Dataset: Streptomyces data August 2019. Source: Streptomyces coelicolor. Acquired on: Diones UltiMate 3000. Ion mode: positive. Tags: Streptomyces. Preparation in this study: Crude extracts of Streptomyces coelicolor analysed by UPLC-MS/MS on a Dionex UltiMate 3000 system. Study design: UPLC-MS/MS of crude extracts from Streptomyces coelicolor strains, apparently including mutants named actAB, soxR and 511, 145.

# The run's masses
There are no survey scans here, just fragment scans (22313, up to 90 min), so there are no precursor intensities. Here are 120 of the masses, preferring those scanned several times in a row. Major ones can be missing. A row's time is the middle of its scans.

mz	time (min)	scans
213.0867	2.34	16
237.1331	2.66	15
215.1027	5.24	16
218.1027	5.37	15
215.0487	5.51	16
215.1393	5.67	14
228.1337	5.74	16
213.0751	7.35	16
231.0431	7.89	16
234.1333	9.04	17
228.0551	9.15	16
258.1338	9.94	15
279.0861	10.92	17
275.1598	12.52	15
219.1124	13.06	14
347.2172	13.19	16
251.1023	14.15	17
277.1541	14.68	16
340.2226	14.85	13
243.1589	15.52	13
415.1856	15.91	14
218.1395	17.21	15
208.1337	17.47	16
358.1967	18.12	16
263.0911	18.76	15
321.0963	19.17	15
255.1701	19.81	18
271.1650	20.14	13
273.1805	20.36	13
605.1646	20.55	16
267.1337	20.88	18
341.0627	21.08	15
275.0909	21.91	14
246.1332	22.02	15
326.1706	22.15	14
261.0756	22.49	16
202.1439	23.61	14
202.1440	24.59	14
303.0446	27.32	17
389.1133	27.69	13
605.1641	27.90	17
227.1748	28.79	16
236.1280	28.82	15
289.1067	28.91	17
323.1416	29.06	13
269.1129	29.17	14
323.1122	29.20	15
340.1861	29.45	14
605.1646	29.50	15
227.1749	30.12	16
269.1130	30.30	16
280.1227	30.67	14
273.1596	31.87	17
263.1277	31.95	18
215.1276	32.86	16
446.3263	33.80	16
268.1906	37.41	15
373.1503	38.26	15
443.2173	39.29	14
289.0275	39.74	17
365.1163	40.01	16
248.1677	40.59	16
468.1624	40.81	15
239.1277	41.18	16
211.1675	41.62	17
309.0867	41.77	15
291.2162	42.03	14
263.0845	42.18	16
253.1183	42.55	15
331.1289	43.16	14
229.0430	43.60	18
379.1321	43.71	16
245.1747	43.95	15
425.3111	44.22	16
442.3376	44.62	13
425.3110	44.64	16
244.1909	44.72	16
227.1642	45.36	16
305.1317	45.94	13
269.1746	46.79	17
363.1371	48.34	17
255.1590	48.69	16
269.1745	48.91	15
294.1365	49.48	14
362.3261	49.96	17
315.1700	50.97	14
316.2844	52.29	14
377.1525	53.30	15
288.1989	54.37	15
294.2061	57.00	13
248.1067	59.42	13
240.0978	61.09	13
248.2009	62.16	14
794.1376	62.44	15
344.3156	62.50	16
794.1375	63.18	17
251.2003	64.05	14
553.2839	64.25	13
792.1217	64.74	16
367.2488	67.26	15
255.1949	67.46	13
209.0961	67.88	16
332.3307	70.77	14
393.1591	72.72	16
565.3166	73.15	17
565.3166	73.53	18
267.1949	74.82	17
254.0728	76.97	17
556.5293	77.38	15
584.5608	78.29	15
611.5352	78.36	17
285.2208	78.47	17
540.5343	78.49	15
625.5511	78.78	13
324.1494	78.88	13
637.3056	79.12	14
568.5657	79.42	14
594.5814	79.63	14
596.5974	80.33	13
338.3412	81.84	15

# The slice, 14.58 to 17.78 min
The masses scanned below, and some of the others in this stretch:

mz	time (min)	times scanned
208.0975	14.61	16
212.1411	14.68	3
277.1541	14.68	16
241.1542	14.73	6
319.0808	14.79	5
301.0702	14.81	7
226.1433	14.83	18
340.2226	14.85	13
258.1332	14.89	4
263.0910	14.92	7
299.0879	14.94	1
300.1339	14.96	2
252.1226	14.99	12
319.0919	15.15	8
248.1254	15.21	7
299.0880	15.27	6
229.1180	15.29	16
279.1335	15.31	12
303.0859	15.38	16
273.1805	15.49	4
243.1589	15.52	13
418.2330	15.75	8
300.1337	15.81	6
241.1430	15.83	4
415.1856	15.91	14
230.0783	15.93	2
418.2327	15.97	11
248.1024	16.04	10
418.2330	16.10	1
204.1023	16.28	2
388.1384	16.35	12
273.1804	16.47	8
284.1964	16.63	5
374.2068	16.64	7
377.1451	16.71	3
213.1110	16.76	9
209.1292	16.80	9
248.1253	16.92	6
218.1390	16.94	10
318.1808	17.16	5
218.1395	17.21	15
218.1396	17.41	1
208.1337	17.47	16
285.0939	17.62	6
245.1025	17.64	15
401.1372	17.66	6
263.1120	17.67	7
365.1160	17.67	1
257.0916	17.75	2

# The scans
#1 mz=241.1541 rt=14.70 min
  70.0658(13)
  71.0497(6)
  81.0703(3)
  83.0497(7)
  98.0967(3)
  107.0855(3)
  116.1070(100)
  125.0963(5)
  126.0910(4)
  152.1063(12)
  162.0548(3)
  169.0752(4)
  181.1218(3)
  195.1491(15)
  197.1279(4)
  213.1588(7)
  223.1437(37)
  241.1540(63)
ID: C12H21N2O3+; most likely C12H20N2O3 as [M+H]+. No structure assigned.
Peaks: 70.0658 = C4H8N+ (loss of C8H13NO3); 71.0497 = C4H7O+ (loss of C8H14N2O2); 83.0497 = C5H7O+ (loss of C7H14N2O2); 116.1070 = C6H14NO+ (loss of C6H7NO2); 125.0963 = C8H13O+ (loss of C4H8N2O2); 152.1063 = C9H14NO+ (loss of C3H7NO2); 195.1491 = C11H19N2O+ (loss of CH2O2); 197.1279 = C10H17N2O2+ (loss of C2H4O); 213.1588 = C11H21N2O2+ (loss of CO); 223.1437 = C12H19N2O2+ (loss of H2O); 241.1540 = C12H21N2O3+ precursor

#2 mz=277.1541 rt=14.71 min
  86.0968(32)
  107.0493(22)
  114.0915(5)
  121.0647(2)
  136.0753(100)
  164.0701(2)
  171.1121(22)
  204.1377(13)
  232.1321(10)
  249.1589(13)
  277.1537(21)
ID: [M+H]+ of Cyclo(Tyr-Leu) (C15H20N2O3); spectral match. C(c1ccc(O)cc1)C1NC(=O)C(CC(C)C)NC1=O Isomers are not excluded.
Peaks: 86.0968 = C5H12N+ (loss of C10H9NO3); 107.0493 = C7H7O+ (loss of C8H14N2O2); 136.0753 = C8H10NO+ (loss of C7H11NO2); 171.1121 = C8H15N2O2+ (loss of C7H6O); 232.1321 = C14H18NO2+ (loss of CH3NO); 249.1589 = C14H21N2O2+ (loss of CO); 277.1537 = C15H21N2O3+ precursor

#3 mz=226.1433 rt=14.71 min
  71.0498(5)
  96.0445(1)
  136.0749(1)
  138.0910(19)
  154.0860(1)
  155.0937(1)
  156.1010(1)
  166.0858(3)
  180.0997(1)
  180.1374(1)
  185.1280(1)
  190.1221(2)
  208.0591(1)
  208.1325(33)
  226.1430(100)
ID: C12H20NO3+; most likely C12H19NO3 as [M+H]+. No structure assigned.
Peaks: 71.0498 = C4H7O+ (loss of C8H13NO2); 138.0910 = C8H12NO+ (loss of C4H8O2); 156.1010 = C8H14NO2+ (loss of C4H6O); 166.0858 = C9H12NO2+ (loss of C3H8O); 190.1221 = C12H16NO+ (loss of 2 H2O); 208.1325 = C12H18NO2+ (loss of H2O); 226.1430 = C12H20NO3+ precursor

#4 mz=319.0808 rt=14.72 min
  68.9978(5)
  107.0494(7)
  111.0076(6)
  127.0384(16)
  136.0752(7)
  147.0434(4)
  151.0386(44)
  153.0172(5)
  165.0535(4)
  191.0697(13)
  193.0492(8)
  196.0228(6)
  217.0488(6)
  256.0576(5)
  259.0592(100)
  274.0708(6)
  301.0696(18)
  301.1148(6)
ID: C16H14O7, seen as [M+H]+. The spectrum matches Octoketide 4b, Cc1cc(O)cc2c1C(=O)CC(O)(Cc1cc(=O)cc(O)o1)O2 (MSI level 2).
Peaks: 68.9978 = C3HO2+; 111.0076 = C5H3O3+ (*c1cc(=O)cc(O)o1); 127.0384 = C6H7O3+ (*Cc1cc(=O)cc(O)o1); 151.0386 = C8H7O3+ (loss of C8H8O4); 153.0172 = C7H5O4+ (loss of C9H10O3); 191.0697 = C11H11O3+ (loss of C5H4O4); 193.0492 = C10H9O4+ (*C1(O)CC(=O)c2c(C)cc(O)cc2O1); 217.0488 = C12H9O4+ (loss of C4H6O3); 259.0592 = C14H11O5+ (loss of C2H4O2); 301.0696 = C16H13O6+ (loss of H2O)

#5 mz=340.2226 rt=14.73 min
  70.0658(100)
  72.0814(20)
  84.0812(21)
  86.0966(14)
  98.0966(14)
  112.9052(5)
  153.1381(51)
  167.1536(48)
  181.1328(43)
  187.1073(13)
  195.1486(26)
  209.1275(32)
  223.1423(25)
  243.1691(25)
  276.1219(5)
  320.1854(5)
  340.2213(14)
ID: C17H30N3O4+; most likely C17H29N3O4 as [M+H]+. No structure assigned.
Peaks: 70.0658 = C4H8N+; 72.0814 = C4H10N+; 84.0812 = C5H10N+; 86.0966 = C5H12N+; 98.0966 = C6H12N+; 153.1381 = C9H17N2+ (loss of C8H13NO4); 167.1536 = C10H19N2+ (loss of C7H11NO4); 181.1328 = C10H17N2O+ (loss of C7H13NO3); 187.1073 = C8H15N2O3+ (loss of C9H15NO); 195.1486 = C11H19N2O+ (loss of C6H11NO3); 209.1275 = C11H17N2O2+ (loss of C6H13NO2); 223.1423 = C12H19N2O2+ (loss of C5H11NO2); 243.1691 = C12H23N2O3+ (loss of C5H7NO); 340.2213 = C17H30N3O4+ precursor

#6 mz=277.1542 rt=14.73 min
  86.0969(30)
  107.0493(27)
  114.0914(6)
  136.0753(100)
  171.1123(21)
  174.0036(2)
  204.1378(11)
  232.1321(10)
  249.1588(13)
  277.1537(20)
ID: Neutral formula C15H20N2O3 ([M+H]+); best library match Cyclo(Tyr-Leu), SMILES C1(CC(C)C)NC(=O)C(Cc2ccc(O)cc2)NC1=O. Regioisomers cannot be ruled out by MS2.
Peaks: 86.0969 = C5H12N+ (loss of C10H9NO3); 107.0493 = C7H7O+ (loss of C8H14N2O2); 114.0914 = C6H12NO+ (loss of C9H9NO2); 136.0753 = C8H10NO+ (loss of C7H11NO2); 171.1123 = C8H15N2O2+ (loss of C7H6O); 204.1378 = C13H18NO+ (loss of C2H3NO2); 232.1321 = C14H18NO2+ (loss of CH3NO); 249.1588 = C14H21N2O2+ (loss of CO); 277.1537 = C15H21N2O3+ precursor

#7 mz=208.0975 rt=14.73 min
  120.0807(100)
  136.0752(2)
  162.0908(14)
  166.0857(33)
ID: C11H13NO3, seen as [M+H]+. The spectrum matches N-acetylphenylalanine, CC(=O)NC(Cc1ccccc1)C(=O)O (MSI level 2).
Peaks: 120.0807 = C8H10N+ phenylalanine immonium; 162.0908 = C10H12NO+ (loss of CH2O2); 166.0857 = C9H12NO2+ (loss of C2H2O)

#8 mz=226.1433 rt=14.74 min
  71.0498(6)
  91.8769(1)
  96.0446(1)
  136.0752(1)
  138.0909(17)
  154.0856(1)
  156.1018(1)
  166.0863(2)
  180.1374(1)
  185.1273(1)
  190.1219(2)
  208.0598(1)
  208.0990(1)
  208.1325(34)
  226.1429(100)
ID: C12H20NO3+; most likely C12H19NO3 as [M+H]+. No structure assigned.
Peaks: 71.0498 = C4H7O+ (loss of C8H13NO2); 138.0909 = C8H12NO+ (loss of C4H8O2); 166.0863 = C9H12NO2+ (loss of C3H8O); 190.1219 = C12H16NO+ (loss of 2 H2O); 208.1325 = C12H18NO2+ (loss of H2O); 226.1429 = C12H20NO3+ precursor

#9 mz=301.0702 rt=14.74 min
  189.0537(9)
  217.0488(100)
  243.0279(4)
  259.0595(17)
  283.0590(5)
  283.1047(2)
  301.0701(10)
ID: The ion is C16H13O6+.
Peaks: 189.0537 = C11H9O3+ (loss of C5H4O3); 217.0488 = C12H9O4+ (loss of C4H4O2); 243.0279 = C13H7O5+ (loss of C3H6O); 259.0595 = C14H11O5+ (loss of C2H2O); 283.0590 = C16H11O5+ (loss of H2O); 301.0701 = C16H13O6+ precursor

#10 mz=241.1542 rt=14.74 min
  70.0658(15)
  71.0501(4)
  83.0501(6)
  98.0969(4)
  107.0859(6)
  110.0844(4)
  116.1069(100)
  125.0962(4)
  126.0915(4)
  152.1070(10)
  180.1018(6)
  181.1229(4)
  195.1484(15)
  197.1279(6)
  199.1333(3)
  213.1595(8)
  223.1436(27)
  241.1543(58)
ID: C12H21N2O3+; most likely C12H20N2O3 as [M+H]+. No structure assigned.
Peaks: 70.0658 = C4H8N+ (loss of C8H13NO3); 107.0859 = C8H11+ (loss of C4H10N2O3); 116.1069 = C6H14NO+ (loss of C6H7NO2); 125.0962 = C8H13O+ (loss of C4H8N2O2); 126.0915 = C7H12NO+ (loss of C5H9NO2); 152.1070 = C9H14NO+ (loss of C3H7NO2); 180.1018 = C10H14NO2+ (loss of C2H7NO); 195.1484 = C11H19N2O+ (loss of CH2O2); 197.1279 = C10H17N2O2+ (loss of C2H4O); 213.1595 = C11H21N2O2+ (loss of CO); 223.1436 = C12H19N2O2+ (loss of H2O); 241.1543 = C12H21N2O3+ precursor

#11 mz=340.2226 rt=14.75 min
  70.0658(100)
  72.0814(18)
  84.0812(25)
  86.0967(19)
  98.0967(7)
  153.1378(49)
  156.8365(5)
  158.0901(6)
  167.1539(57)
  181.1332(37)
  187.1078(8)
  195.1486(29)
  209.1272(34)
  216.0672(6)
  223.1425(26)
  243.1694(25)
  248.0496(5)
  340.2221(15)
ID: C17H30N3O4+; most likely C17H29N3O4 as [M+H]+. No structure assigned.
Peaks: 70.0658 = C4H8N+; 72.0814 = C4H10N+; 84.0812 = C5H10N+; 86.0967 = C5H12N+; 98.0967 = C6H12N+; 153.1378 = C9H17N2+ (loss of C8H13NO4); 167.1539 = C10H19N2+ (loss of C7H11NO4); 181.1332 = C10H17N2O+ (loss of C7H13NO3); 187.1078 = C8H15N2O3+ (loss of C9H15NO); 195.1486 = C11H19N2O+ (loss of C6H11NO3); 209.1272 = C11H17N2O2+ (loss of C6H13NO2); 223.1425 = C12H19N2O2+ (loss of C5H11NO2); 243.1694 = C12H23N2O3+ (loss of C5H7NO); 340.2221 = C17H30N3O4+ precursor

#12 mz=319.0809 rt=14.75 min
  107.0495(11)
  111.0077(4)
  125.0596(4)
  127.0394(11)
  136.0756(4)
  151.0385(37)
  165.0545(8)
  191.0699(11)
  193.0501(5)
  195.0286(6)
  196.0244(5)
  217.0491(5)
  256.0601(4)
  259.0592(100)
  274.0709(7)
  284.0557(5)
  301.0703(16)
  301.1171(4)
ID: Tentative: Octoketide 4b (C16H14O7, [M+H]+), Cc1cc(O)cc2c1C(=O)CC(O)(Cc1cc(=O)cc(O)o1)O2, or a close isomer.
Peaks: 111.0077 = C5H3O3+; 125.0596 = C7H9O2+ (loss of C9H6O5); 127.0394 = C6H7O3+ (loss of C10H8O4); 151.0385 = C8H7O3+ (loss of C8H8O4); 191.0699 = C11H11O3+ (loss of C5H4O4); 193.0501 = C10H9O4+ (loss of C6H6O3); 195.0286 = C9H7O5+ (loss of C7H8O2); 217.0491 = C12H9O4+ (loss of C4H6O3); 259.0592 = C14H11O5+ (loss of C2H4O2); 301.0703 = C16H13O6+ (loss of H2O)

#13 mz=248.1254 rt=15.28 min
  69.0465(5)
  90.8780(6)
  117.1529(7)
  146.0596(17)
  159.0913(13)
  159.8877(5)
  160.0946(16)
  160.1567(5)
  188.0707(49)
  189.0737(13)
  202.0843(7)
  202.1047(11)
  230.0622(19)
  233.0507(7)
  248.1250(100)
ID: The ion is C12H19NNaO3+. Another ion of the same compound would help confirm this.

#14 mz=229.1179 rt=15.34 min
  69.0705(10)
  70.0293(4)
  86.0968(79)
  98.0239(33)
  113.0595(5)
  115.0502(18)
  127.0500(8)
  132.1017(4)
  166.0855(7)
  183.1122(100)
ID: C10H17N2O4+; most likely C10H16N2O4 as [M+H]+. No structure assigned.
Possible structures for C10H16N2O4 [M+H]+ (probability): CC(C)CC(NC(=O)C=CC(N)=O)C(=O)O (in silico), p=0.16; CCC(C)C(NC(=O)C=CC(N)=O)C(=O)O (in silico), p=0.05; other, p=0.79
Peaks: 69.0705 = C5H9+ (loss of C5H8N2O4); 86.0968 = C5H12N+ (loss of C5H5NO4); 98.0239 = C4H4NO2+ (loss of C6H13NO2); 113.0595 = C6H9O2+ (loss of C4H8N2O2); 115.0502 = C4H7N2O2+ (loss of C6H10O2); 127.0500 = C5H7N2O2+ (loss of C5H10O2); 166.0855 = C9H12NO2+ (loss of CH5NO2); 183.1122 = C9H15N2O2+ (loss of CH2O2)

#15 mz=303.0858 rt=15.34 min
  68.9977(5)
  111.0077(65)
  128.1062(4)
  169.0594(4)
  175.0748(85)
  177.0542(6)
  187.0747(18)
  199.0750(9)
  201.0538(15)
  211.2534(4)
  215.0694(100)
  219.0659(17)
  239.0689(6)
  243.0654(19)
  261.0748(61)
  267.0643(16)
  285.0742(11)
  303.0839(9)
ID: C16H15O6+; most likely C16H14O6 as [M+H]+. No structure assigned.
Possible structures for C16H14O6 [M+H]+ (probability): CC1(O)CC(=O)c2c(Cc3cc(O)cc(=O)o3)cccc2O1, p=0.26; Mutactin, Cc1cc(O)c2c(c1-c1cc(=O)cc(O)o1)CC(O)CC2=O, p=0.11; CC1(O)CC(=O)c2c(O)cccc2C1c1cc(O)cc(=O)o1, p=0.11; other, p=0.52
Peaks: 68.9977 = C3HO2+; 111.0077 = C5H3O3+ (loss of C11H12O3); 175.0748 = C11H11O2+ (loss of C5H4O4); 177.0542 = C10H9O3+ (loss of C6H6O3); 187.0747 = C12H11O2+ (loss of C4H4O4); 199.0750 = C13H11O2+ (loss of C3H4O4); 201.0538 = C12H9O3+ (loss of C4H6O3); 215.0694 = C13H11O3+ (loss of C3H4O3); 219.0659 = C12H11O4+ (loss of C4H4O2); 239.0689 = C15H11O3+ (loss of CH2O2 + H2O); 243.0654 = C14H11O4+ (loss of C2H4O2); 261.0748 = C14H13O5+ (loss of C2H2O); 267.0643 = C16H11O4+ (loss of 2 H2O); 285.0742 = C16H13O5+ (loss of H2O); 303.0839 = C16H15O6+ precursor

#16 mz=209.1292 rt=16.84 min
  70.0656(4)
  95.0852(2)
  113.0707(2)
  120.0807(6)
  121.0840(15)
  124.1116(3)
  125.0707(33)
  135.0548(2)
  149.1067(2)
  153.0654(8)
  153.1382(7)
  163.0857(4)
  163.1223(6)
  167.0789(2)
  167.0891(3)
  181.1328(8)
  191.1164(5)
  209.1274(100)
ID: Best ion formula, uncertain: C11H17N2O2+.
Peaks: 70.0656 = C4H8N+ (loss of C7H9NO2); 95.0852 = C7H11+ (loss of C4H6N2O2); 113.0707 = C5H9N2O+ (loss of C6H8O); 120.0807 = C8H10N+ (loss of C3H7NO2); 124.1116 = C8H14N+ (loss of C3H3NO2); 125.0707 = C6H9N2O+ (loss of C5H8O); 135.0548 = C7H7N2O+ (loss of C4H10O); 149.1067 = C9H13N2+ (loss of C2H4O2); 153.0654 = C7H9N2O2+ (loss of C4H8); 153.1382 = C9H17N2+ (loss of C2O2); 163.0857 = C9H11N2O+ (loss of C2H6O); 163.1223 = C10H15N2+ (loss of CH2O2); 181.1328 = C10H17N2O+ (loss of CO); 191.1164 = C11H15N2O+ (loss of H2O); 209.1274 = C11H17N2O2+ precursor

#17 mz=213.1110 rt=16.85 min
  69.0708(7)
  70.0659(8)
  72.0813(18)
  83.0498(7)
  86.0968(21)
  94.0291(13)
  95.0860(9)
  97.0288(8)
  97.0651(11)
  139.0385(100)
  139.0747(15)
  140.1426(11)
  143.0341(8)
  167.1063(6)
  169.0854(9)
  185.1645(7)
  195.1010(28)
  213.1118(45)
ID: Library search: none. No confident formula. Neutral losses: H2O to 195.1010. By mass alone: 97.0651 C6H9O+, 97.0288 C5H5O2+, 95.0860 C7H11+, 83.0498 C5H7O+, 72.0813 C4H10N+, 70.0659 C4H8N+, 69.0708 C5H9+.

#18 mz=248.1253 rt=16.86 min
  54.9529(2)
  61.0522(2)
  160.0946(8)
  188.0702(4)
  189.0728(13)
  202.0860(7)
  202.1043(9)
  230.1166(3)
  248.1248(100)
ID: The ion is C12H19NNaO3+. Another ion of the same compound would help confirm this.

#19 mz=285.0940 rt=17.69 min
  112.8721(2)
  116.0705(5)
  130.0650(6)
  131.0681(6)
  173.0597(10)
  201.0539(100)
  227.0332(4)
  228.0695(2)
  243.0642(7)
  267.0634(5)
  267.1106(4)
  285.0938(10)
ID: The ion is C11H18NaO7+. Another ion of the same compound would help confirm this.

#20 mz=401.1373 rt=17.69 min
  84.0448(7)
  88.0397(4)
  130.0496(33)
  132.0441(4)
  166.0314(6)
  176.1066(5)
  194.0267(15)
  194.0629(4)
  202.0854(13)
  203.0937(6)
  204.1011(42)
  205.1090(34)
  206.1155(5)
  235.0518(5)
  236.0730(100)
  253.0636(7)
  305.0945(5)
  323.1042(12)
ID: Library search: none. Tentative formulas, best first: C17H25N2O7S+, score 0.15. By mass alone: 130.0496 C5H8NO3+, 84.0448 C4H6NO+.

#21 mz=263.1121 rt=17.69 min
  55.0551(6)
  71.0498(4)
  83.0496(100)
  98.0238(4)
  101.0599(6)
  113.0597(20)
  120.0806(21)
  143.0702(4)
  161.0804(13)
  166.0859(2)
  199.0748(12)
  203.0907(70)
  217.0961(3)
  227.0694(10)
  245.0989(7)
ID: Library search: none. Tentative formulas, best first: C11H19O7+, score 0.95. If right, neutral C11H18O7, [M+H]+. Assuming C11H19O7+: assigned ions: 203.0907 C9H15O5+, 161.0804 C7H13O4+, 113.0597 C6H9O2+, 101.0599 C5H9O2+, 83.0496 C5H7O+, 71.0498 C4H7O+, 55.0551 C4H7+. Neutral losses: C2H4O2 to 203.0907, C6H12O6 to 83.0496.

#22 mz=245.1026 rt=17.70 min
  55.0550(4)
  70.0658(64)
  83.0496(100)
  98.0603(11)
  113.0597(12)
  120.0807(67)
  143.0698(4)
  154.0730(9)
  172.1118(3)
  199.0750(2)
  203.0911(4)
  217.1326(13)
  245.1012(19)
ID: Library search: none. Tentative formulas, best first: C12H13N4O2+, score 0.82. If right, neutral C12H12N4O2, [M+H]+. Assuming C12H13N4O2+: assigned ions: 120.0807 C8H10N+, 113.0597 C6H9O2+, 98.0603 C5H8NO+, 83.0496 C5H7O+, 70.0658 C4H8N+, 55.0550 C4H7+.

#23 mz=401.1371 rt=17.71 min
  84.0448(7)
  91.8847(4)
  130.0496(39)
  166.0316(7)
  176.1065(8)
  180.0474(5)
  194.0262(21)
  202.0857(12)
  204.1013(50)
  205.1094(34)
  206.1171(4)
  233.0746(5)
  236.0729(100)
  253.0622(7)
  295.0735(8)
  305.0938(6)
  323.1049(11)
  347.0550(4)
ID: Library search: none. Tentative formulas, best first: C17H25N2O7S+, score 0.10. By mass alone: 130.0496 C5H8NO3+, 84.0448 C4H6NO+.

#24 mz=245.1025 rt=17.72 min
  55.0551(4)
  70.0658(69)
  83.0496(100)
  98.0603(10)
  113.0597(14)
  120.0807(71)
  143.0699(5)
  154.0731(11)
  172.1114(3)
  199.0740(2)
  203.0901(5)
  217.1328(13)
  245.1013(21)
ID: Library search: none. Tentative formulas, best first: C12H13N4O2+, score 0.19. Neutral losses: C5H8O4 to 113.0597, C6H10O5 to 83.0496. By mass alone: 120.0807 C8H10N+, 113.0597 C6H9O2+, 98.0603 C5H8NO+, 83.0496 C5H7O+, 70.0658 C4H8N+. Often a marker: 120.0807 (phenylalanine immonium), 70.0658 (proline immonium); isomers are possible.

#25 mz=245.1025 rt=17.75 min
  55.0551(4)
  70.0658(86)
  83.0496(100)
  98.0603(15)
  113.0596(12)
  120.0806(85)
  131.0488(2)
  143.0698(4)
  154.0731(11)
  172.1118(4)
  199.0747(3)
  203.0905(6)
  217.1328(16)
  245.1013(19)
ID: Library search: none. Tentative formulas, best first: C12H13N4O2+, score 0.78. If right, neutral C12H12N4O2, [M+H]+. Assuming C12H13N4O2+: fragments: 120.0806 C8H10N+, 113.0596 C6H9O2+, 98.0603 C5H8NO+, 83.0496 C5H7O+, 70.0658 C4H8N+.

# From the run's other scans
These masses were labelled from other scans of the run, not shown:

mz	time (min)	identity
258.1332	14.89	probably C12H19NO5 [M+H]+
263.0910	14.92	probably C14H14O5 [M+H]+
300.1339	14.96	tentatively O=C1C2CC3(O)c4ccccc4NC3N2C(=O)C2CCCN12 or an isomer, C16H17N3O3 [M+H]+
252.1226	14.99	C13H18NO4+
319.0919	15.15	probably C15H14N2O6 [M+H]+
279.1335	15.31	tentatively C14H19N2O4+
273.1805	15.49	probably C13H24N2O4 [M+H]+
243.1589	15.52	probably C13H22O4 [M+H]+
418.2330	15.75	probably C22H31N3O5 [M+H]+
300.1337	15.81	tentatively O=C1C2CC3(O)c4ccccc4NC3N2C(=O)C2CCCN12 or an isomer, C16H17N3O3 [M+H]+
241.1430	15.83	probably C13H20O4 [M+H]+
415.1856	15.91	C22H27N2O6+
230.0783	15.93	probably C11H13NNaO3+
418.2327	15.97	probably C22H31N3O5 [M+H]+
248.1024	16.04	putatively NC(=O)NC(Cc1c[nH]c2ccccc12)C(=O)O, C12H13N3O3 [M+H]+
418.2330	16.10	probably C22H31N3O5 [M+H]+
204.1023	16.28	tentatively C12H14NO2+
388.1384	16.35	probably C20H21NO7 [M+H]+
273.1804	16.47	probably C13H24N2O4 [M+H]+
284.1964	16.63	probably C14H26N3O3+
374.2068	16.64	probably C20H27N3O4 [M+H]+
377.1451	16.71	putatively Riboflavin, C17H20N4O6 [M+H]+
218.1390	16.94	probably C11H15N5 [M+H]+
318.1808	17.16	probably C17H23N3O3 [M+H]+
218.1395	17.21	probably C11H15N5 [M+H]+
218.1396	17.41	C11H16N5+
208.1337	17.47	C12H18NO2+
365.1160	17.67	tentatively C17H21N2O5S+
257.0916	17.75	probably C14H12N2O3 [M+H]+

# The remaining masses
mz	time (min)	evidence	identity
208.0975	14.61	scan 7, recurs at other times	putatively N-acetylphenylalanine, C11H13NO3 [M+H]+ (perhaps background, or a peak's tail)
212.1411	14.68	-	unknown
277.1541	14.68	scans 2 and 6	putatively Cyclo(Tyr-Leu) or an isomer, C15H20N2O3 [M+H]+
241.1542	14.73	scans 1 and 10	probably C12H20N2O3 [M+H]+
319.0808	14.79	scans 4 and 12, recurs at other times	putatively Octoketide 4b, C16H14O7 [M+H]+ (perhaps background, or a peak's tail)
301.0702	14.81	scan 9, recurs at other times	C16H13O6+ (perhaps background, or a peak's tail)
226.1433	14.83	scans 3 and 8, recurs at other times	probably C12H19NO3 [M+H]+ (perhaps background, or a peak's tail)
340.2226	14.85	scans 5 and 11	probably C17H29N3O4 [M+H]+
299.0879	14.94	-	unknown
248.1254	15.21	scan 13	probably C12H19NNaO3+
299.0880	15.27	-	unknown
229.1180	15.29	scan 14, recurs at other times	probably C10H16N2O4 [M+H]+ (perhaps background, or a peak's tail)
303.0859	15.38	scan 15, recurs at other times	probably C16H14O6 [M+H]+ (perhaps background, or a peak's tail)
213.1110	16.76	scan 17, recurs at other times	unknown (perhaps background, or a peak's tail)
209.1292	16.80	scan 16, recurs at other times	tentatively C11H17N2O2+ (perhaps background, or a peak's tail)
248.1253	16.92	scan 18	probably C12H19NNaO3+
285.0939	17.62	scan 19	probably C11H18NaO7+
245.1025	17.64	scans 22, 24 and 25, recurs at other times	unknown (perhaps background, or a peak's tail)
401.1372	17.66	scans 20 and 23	unknown
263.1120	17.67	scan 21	unknown